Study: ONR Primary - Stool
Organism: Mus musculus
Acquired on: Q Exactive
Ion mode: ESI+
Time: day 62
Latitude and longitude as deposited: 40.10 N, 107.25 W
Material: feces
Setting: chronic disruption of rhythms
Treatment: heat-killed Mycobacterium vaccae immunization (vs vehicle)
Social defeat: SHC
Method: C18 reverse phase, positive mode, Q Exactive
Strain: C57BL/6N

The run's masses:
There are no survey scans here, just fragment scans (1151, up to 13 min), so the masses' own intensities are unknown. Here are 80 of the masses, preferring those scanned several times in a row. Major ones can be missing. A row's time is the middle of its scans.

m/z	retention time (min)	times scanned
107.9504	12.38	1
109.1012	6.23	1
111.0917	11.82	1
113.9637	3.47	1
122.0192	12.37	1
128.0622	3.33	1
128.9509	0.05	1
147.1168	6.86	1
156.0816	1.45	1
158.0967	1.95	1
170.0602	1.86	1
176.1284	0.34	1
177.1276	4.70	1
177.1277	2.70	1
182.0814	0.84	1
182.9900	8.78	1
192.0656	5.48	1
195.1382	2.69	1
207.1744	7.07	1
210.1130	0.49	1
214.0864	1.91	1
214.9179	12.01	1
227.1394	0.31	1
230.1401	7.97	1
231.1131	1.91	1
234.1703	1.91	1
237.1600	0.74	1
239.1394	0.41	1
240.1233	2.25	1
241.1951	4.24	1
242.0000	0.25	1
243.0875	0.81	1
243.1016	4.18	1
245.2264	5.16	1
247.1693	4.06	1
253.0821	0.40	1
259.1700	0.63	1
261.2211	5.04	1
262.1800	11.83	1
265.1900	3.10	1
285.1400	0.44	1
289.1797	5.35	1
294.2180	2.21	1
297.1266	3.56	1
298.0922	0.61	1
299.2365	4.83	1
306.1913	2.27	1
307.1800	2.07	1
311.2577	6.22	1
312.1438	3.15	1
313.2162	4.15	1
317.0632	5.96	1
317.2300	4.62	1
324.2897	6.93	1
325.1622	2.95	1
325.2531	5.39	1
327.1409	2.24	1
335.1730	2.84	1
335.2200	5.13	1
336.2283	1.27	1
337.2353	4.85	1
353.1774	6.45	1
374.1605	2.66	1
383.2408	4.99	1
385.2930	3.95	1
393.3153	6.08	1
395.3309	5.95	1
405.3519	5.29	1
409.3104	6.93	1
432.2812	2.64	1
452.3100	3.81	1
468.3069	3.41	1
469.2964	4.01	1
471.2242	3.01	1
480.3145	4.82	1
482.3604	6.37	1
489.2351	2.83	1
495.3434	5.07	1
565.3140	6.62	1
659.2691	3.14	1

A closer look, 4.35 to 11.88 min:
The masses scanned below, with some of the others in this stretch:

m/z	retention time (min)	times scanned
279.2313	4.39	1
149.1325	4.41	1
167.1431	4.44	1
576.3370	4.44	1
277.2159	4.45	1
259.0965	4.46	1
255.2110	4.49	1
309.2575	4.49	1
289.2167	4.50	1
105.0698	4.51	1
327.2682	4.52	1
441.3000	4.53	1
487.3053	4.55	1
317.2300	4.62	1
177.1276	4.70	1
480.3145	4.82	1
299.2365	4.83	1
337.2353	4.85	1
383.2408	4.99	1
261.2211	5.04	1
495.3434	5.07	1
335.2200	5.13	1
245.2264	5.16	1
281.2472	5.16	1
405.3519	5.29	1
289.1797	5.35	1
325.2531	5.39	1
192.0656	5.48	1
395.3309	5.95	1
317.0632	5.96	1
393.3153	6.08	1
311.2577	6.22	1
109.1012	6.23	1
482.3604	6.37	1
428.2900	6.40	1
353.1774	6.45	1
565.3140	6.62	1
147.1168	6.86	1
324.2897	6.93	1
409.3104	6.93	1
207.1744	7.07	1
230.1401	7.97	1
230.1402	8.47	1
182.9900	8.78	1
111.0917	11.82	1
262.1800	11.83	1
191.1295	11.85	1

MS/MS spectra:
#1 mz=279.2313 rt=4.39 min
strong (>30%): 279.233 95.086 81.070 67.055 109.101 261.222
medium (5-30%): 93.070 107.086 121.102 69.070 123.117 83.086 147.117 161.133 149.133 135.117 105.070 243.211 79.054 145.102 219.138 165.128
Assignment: The ion is C18H31O2+. Likely class: Fatty Acyls.
Peak formulas, by exact mass:
- 67.055 C5H7+
- 69.070 C5H9+
- 79.054 C6H7+
- 81.070 C6H9+
- 83.086 C6H11+
- 93.070 C7H9+
- 95.086 C7H11+
- 105.070 C8H9+
- 107.086 C8H11+
- 109.101 C8H13+
- 121.102 C9H13+
- 123.117 C9H15+
- 135.117 C10H15+
- 145.102 C11H13+
- 147.117 C11H15+
- 149.133 C11H17+
- 161.133 C12H17+
- 165.128 C11H17O+
- 243.211 C18H27+ loss of 2 H2O
- 261.222 C18H29O+ loss of H2O
- 279.233 C18H31O2+ precursor

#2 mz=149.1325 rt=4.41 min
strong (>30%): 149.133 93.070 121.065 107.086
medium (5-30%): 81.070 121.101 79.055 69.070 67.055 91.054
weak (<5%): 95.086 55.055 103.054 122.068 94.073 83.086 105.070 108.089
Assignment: The ion is C11H17+.
Peak formulas, by exact mass:
- 55.055 C4H7+ loss of C7H10
- 67.055 C5H7+ loss of C6H10
- 69.070 C5H9+ loss of C6H8
- 79.055 C6H7+ loss of C5H10
- 81.070 C6H9+ loss of C5H8
- 91.054 C7H7+ loss of C4H10
- 93.070 C7H9+ loss of C4H8
- 95.086 C7H11+ loss of C4H6
- 107.086 C8H11+ loss of C3H6
- 121.101 C9H13+ loss of C2H4
- 149.133 C11H17+ precursor

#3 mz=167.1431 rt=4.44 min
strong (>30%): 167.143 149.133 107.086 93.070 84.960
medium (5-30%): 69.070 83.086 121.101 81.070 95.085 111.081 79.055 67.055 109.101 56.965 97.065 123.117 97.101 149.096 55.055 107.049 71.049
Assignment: The ion is C11H19O+.
Peak formulas, by exact mass:
- 55.055 C4H7+
- 67.055 C5H7+
- 69.070 C5H9+ loss of C6H10O
- 71.049 C4H7O+ loss of C7H12
- 79.055 C6H7+ loss of C5H12O
- 81.070 C6H9+ loss of C5H10O
- 83.086 C6H11+ loss of C5H8O
- 93.070 C7H9+ loss of C4H10O
- 95.085 C7H11+ loss of C4H8O
- 97.065 C6H9O+ loss of C5H10
- 97.101 C7H13+ loss of C4H6O
- 107.086 C8H11+ loss of C3H8O
- 109.101 C8H13+ loss of C3H6O
- 111.081 C7H11O+ loss of C4H8
- 121.101 C9H13+ loss of C2H6O
- 123.117 C9H15+ loss of C2H4O
- 149.133 C11H17+ loss of H2O
- 167.143 C11H19O+ precursor

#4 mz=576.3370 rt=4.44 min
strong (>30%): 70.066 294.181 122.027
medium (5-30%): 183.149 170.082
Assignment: Low-mass fragments fit 170.082 C8H12NO3+, 70.066 C4H8N+. No formula scored well. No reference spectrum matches.

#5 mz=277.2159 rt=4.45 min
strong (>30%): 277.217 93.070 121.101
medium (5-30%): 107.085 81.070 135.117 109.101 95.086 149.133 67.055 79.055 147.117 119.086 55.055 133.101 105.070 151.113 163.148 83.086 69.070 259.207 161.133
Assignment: The ion is C18H29O2+.
Peak formulas, by exact mass:
- 55.055 C4H7+
- 67.055 C5H7+
- 69.070 C5H9+
- 79.055 C6H7+
- 81.070 C6H9+
- 83.086 C6H11+
- 93.070 C7H9+
- 95.086 C7H11+
- 105.070 C8H9+
- 107.085 C8H11+
- 109.101 C8H13+
- 119.086 C9H11+
- 121.101 C9H13+
- 133.101 C10H13+
- 135.117 C10H15+
- 147.117 C11H15+
- 149.133 C11H17+
- 151.113 C10H15O+
- 161.133 C12H17+
- 163.148 C12H19+
- 259.207 C18H27O+ loss of H2O
- 277.217 C18H29O2+ precursor

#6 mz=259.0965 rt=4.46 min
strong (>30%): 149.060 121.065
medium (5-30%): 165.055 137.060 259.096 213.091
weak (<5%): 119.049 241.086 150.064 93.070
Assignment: O-Desmethylangolensin, CC(C(=O)c1ccc(O)cc1O)c1ccc(O)cc1; C15H14O4, [M+H]+. No standard was run. Likely class: Stilbenes.
Structure candidates for C15H14O4 [M+H]+, most likely first:
- O-Desmethylangolensin, CC(C(=O)c1ccc(O)cc1O)c1ccc(O)cc1, p=0.97
- something else, p=0.03
Peak formulas, by exact mass:
- 119.049 C8H7O+
- 121.065 C8H9O+
- 137.060 C8H9O2+
- 149.060 C9H9O2+
- 165.055 C9H9O3+ loss of C6H6O
- 213.091 C14H13O2+ loss of CH2O2
- 241.086 C15H13O3+ loss of H2O
- 259.096 C15H15O4+ precursor

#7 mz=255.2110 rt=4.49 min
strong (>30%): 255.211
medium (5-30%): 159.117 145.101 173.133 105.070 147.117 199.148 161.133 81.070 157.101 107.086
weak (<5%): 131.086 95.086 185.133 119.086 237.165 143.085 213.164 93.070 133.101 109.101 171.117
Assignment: The ion is C19H27+.
Structure candidates, most likely first:
- Androsterone, CC12CCC3C(CCC4CC(O)CCC43C)C1CCC2=O as [M+H-2H2O]+, p=0.17
- CC12CCCC1C1=CC=C3C=CCCC3(C)C1CC2 as [M+H]+, p=0.16
- something else, p=0.67
Peak formulas, by exact mass:
- 81.070 C6H9+
- 93.070 C7H9+
- 95.086 C7H11+
- 105.070 C8H9+
- 107.086 C8H11+
- 109.101 C8H13+
- 119.086 C9H11+
- 131.086 C10H11+
- 133.101 C10H13+
- 143.085 C11H11+
- 145.101 C11H13+
- 147.117 C11H15+
- 157.101 C12H13+ loss of C7H14
- 159.117 C12H15+ loss of C7H12
- 161.133 C12H17+ loss of C7H10
- 171.117 C13H15+ loss of C6H12
- 173.133 C13H17+ loss of C6H10
- 185.133 C14H17+ loss of C5H10
- 199.148 C15H19+ loss of C4H8
- 213.164 C16H21+ loss of C3H6
- 255.211 C19H27+ precursor

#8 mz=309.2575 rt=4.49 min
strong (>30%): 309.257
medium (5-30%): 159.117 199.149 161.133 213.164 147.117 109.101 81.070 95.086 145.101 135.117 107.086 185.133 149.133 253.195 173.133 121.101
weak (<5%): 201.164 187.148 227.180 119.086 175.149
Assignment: The ion is C23H33+. This ion alone may not settle the call.
Peak formulas, by exact mass:
- 81.070 C6H9+
- 95.086 C7H11+
- 107.086 C8H11+
- 109.101 C8H13+
- 119.086 C9H11+
- 121.101 C9H13+
- 135.117 C10H15+
- 145.101 C11H13+
- 147.117 C11H15+
- 149.133 C11H17+
- 159.117 C12H15+
- 161.133 C12H17+
- 173.133 C13H17+
- 175.149 C13H19+
- 185.133 C14H17+
- 187.148 C14H19+
- 199.149 C15H19+
- 201.164 C15H21+
- 213.164 C16H21+ loss of C7H12
- 227.180 C17H23+ loss of C6H10
- 253.195 C19H25+ loss of C4H8
- 309.257 C23H33+ precursor

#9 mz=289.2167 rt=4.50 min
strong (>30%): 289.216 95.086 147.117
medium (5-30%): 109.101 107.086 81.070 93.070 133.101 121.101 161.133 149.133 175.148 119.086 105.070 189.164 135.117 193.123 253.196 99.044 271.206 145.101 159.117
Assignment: The ion is C19H29O2+.
Peak formulas, by exact mass:
- 81.070 C6H9+
- 93.070 C7H9+
- 95.086 C7H11+
- 99.044 C5H7O2+
- 105.070 C8H9+
- 107.086 C8H11+
- 109.101 C8H13+
- 119.086 C9H11+
- 121.101 C9H13+
- 133.101 C10H13+
- 135.117 C10H15+
- 145.101 C11H13+
- 147.117 C11H15+
- 149.133 C11H17+
- 159.117 C12H15+
- 161.133 C12H17+
- 175.148 C13H19+
- 189.164 C14H21+
- 193.123 C12H17O2+ loss of C7H12
- 253.196 C19H25+ loss of 2 H2O
- 271.206 C19H27O+ loss of H2O
- 289.216 C19H29O2+ precursor

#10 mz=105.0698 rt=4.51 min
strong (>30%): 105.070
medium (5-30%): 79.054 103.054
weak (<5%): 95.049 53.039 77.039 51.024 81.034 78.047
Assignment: The ion is C8H9+.
Peak formulas, by exact mass:
- 53.039 C4H5+ loss of C4H4
- 79.054 C6H7+ loss of C2H2
- 105.070 C8H9+ precursor

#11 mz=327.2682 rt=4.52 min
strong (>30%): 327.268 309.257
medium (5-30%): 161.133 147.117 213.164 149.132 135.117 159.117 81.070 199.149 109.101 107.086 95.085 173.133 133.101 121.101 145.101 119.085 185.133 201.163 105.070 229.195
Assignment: The ion is C23H35O+. Likely class: Steroids and steroid derivatives.
Peak formulas, by exact mass:
- 81.070 C6H9+
- 95.085 C7H11+
- 105.070 C8H9+
- 107.086 C8H11+
- 109.101 C8H13+
- 119.085 C9H11+
- 121.101 C9H13+
- 133.101 C10H13+
- 135.117 C10H15+
- 145.101 C11H13+
- 147.117 C11H15+
- 149.132 C11H17+
- 159.117 C12H15+
- 161.133 C12H17+
- 173.133 C13H17+
- 185.133 C14H17+
- 199.149 C15H19+
- 201.163 C15H21+
- 213.164 C16H21+
- 229.195 C17H25+ loss of C6H10O
- 309.257 C23H33+ loss of H2O
- 327.268 C23H35O+ precursor

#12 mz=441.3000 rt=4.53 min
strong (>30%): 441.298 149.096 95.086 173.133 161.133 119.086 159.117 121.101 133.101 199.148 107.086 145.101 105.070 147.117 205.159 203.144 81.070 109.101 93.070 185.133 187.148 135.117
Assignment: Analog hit: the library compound | COC(=O)C1(C)CCC2(C)CCC3(C)C(=C2C1)CC(=O)C1C2(C)CCC(=O)C(C)(C)C2CCC13C | [M+H]+ | delta -42.0470 | -C3H6. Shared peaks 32, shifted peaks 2. Formula C28H40O4, [M+H]+. The formula is firmer than the structure.
Peak formulas, by exact mass:
- 81.070 C6H9+
- 93.070 C7H9+
- 95.086 C7H11+
- 105.070 C8H9+
- 107.086 C8H11+
- 109.101 C8H13+
- 119.086 C9H11+
- 121.101 C9H13+
- 133.101 C10H13+
- 135.117 C10H15+
- 145.101 C11H13+
- 147.117 C11H15+
- 149.096 C10H13O+
- 159.117 C12H15+
- 161.133 C12H17+
- 173.133 C13H17+
- 187.148 C14H19+
- 199.148 C15H19+
- 205.159 C14H21O+
- 441.298 C28H41O4+ precursor

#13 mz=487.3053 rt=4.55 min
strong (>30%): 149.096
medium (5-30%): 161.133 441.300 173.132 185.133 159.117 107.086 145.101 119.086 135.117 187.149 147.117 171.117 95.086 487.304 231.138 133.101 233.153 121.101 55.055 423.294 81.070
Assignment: The ion is C29H43O6+.
Peak formulas, by exact mass:
- 55.055 C4H7+
- 81.070 C6H9+
- 95.086 C7H11+
- 107.086 C8H11+
- 119.086 C9H11+
- 121.101 C9H13+
- 133.101 C10H13+
- 135.117 C10H15+
- 145.101 C11H13+
- 147.117 C11H15+
- 149.096 C10H13O+
- 159.117 C12H15+
- 161.133 C12H17+
- 171.117 C13H15+
- 173.132 C13H17+
- 185.133 C14H17+
- 187.149 C14H19+
- 231.138 C15H19O2+
- 233.153 C15H21O2+
- 441.300 C28H41O4+ loss of CH2O2
- 487.304 C29H43O6+ precursor

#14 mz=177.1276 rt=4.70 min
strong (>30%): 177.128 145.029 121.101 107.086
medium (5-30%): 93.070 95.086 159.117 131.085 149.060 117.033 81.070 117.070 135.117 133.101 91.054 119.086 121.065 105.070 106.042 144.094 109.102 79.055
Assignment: The ion is C12H17O+.
Peak formulas, by exact mass:
- 79.055 C6H7+ loss of C6H10O
- 81.070 C6H9+ loss of C6H8O
- 91.054 C7H7+ loss of C5H10O
- 93.070 C7H9+ loss of C5H8O
- 95.086 C7H11+ loss of C5H6O
- 105.070 C8H9+ loss of C4H8O
- 106.042 C7H6O+•
- 107.086 C8H11+ loss of C4H6O
- 109.102 C8H13+ loss of C4H4O
- 117.070 C9H9+ loss of C3H8O
- 119.086 C9H11+ loss of C3H6O
- 121.065 C8H9O+ loss of C4H8
- 121.101 C9H13+ loss of C3H4O
- 131.085 C10H11+ loss of C2H6O
- 133.101 C10H13+ loss of C2H4O
- 135.117 C10H15+ loss of C2H2O
- 159.117 C12H15+ loss of H2O
- 177.128 C12H17O+ precursor

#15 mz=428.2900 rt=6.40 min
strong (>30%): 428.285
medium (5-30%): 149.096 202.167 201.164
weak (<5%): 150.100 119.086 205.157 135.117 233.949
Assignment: Low-mass fragments fit 149.096 C10H13O+, 135.117 C10H15+, 119.086 C9H11+. Formula candidates: C25H38N3O3+, score 0.33. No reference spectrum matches.

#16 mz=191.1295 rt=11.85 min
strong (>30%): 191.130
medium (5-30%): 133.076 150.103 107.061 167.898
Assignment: Best ion formula, uncertain: C10H15N4+.
Peak formulas, by exact mass:
- 107.061 C6H7N2+ loss of C4H8N2
- 133.076 C8H9N2+ loss of C2H6N2
- 150.103 C8H12N3+ loss of C2H3N
- 191.130 C10H15N4+ precursor

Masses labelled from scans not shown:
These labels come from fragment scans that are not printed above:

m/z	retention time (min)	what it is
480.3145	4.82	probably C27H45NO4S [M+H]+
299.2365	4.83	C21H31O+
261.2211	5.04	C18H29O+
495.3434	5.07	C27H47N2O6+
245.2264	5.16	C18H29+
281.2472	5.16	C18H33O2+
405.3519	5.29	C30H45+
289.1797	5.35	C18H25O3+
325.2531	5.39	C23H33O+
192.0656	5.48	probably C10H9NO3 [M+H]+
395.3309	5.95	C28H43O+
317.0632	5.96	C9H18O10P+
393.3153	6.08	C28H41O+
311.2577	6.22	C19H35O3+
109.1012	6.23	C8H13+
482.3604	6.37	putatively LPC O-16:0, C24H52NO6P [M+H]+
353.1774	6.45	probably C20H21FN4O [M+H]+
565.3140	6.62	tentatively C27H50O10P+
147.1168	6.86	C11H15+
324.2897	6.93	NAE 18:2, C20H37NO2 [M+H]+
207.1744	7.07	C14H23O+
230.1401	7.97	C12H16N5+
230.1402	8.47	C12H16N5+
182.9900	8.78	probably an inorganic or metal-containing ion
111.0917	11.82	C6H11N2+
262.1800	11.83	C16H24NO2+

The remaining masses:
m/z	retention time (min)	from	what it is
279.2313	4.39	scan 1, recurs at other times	C18H31O2+ (perhaps background, or a peak's tail)
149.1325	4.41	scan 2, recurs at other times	C11H17+ (perhaps background, or a peak's tail)
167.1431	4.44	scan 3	C11H19O+
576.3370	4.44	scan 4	not assigned
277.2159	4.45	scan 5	C18H29O2+
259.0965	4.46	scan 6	O-Desmethylangolensin, C15H14O4 [M+H]+
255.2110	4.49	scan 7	C19H27+
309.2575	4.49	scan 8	probably C23H33+
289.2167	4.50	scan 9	C19H29O2+
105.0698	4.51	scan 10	C8H9+
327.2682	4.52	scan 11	C23H35O+
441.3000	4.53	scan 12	probably C28H40O4 [M+H]+
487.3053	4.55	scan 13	C29H43O6+
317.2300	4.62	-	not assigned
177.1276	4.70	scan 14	C12H17O+
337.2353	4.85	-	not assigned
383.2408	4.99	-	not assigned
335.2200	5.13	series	probably an ethoxylated polymer, in a series with steps of C2H4O
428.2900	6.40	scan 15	not assigned
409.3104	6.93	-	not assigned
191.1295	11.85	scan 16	tentatively C10H15N4+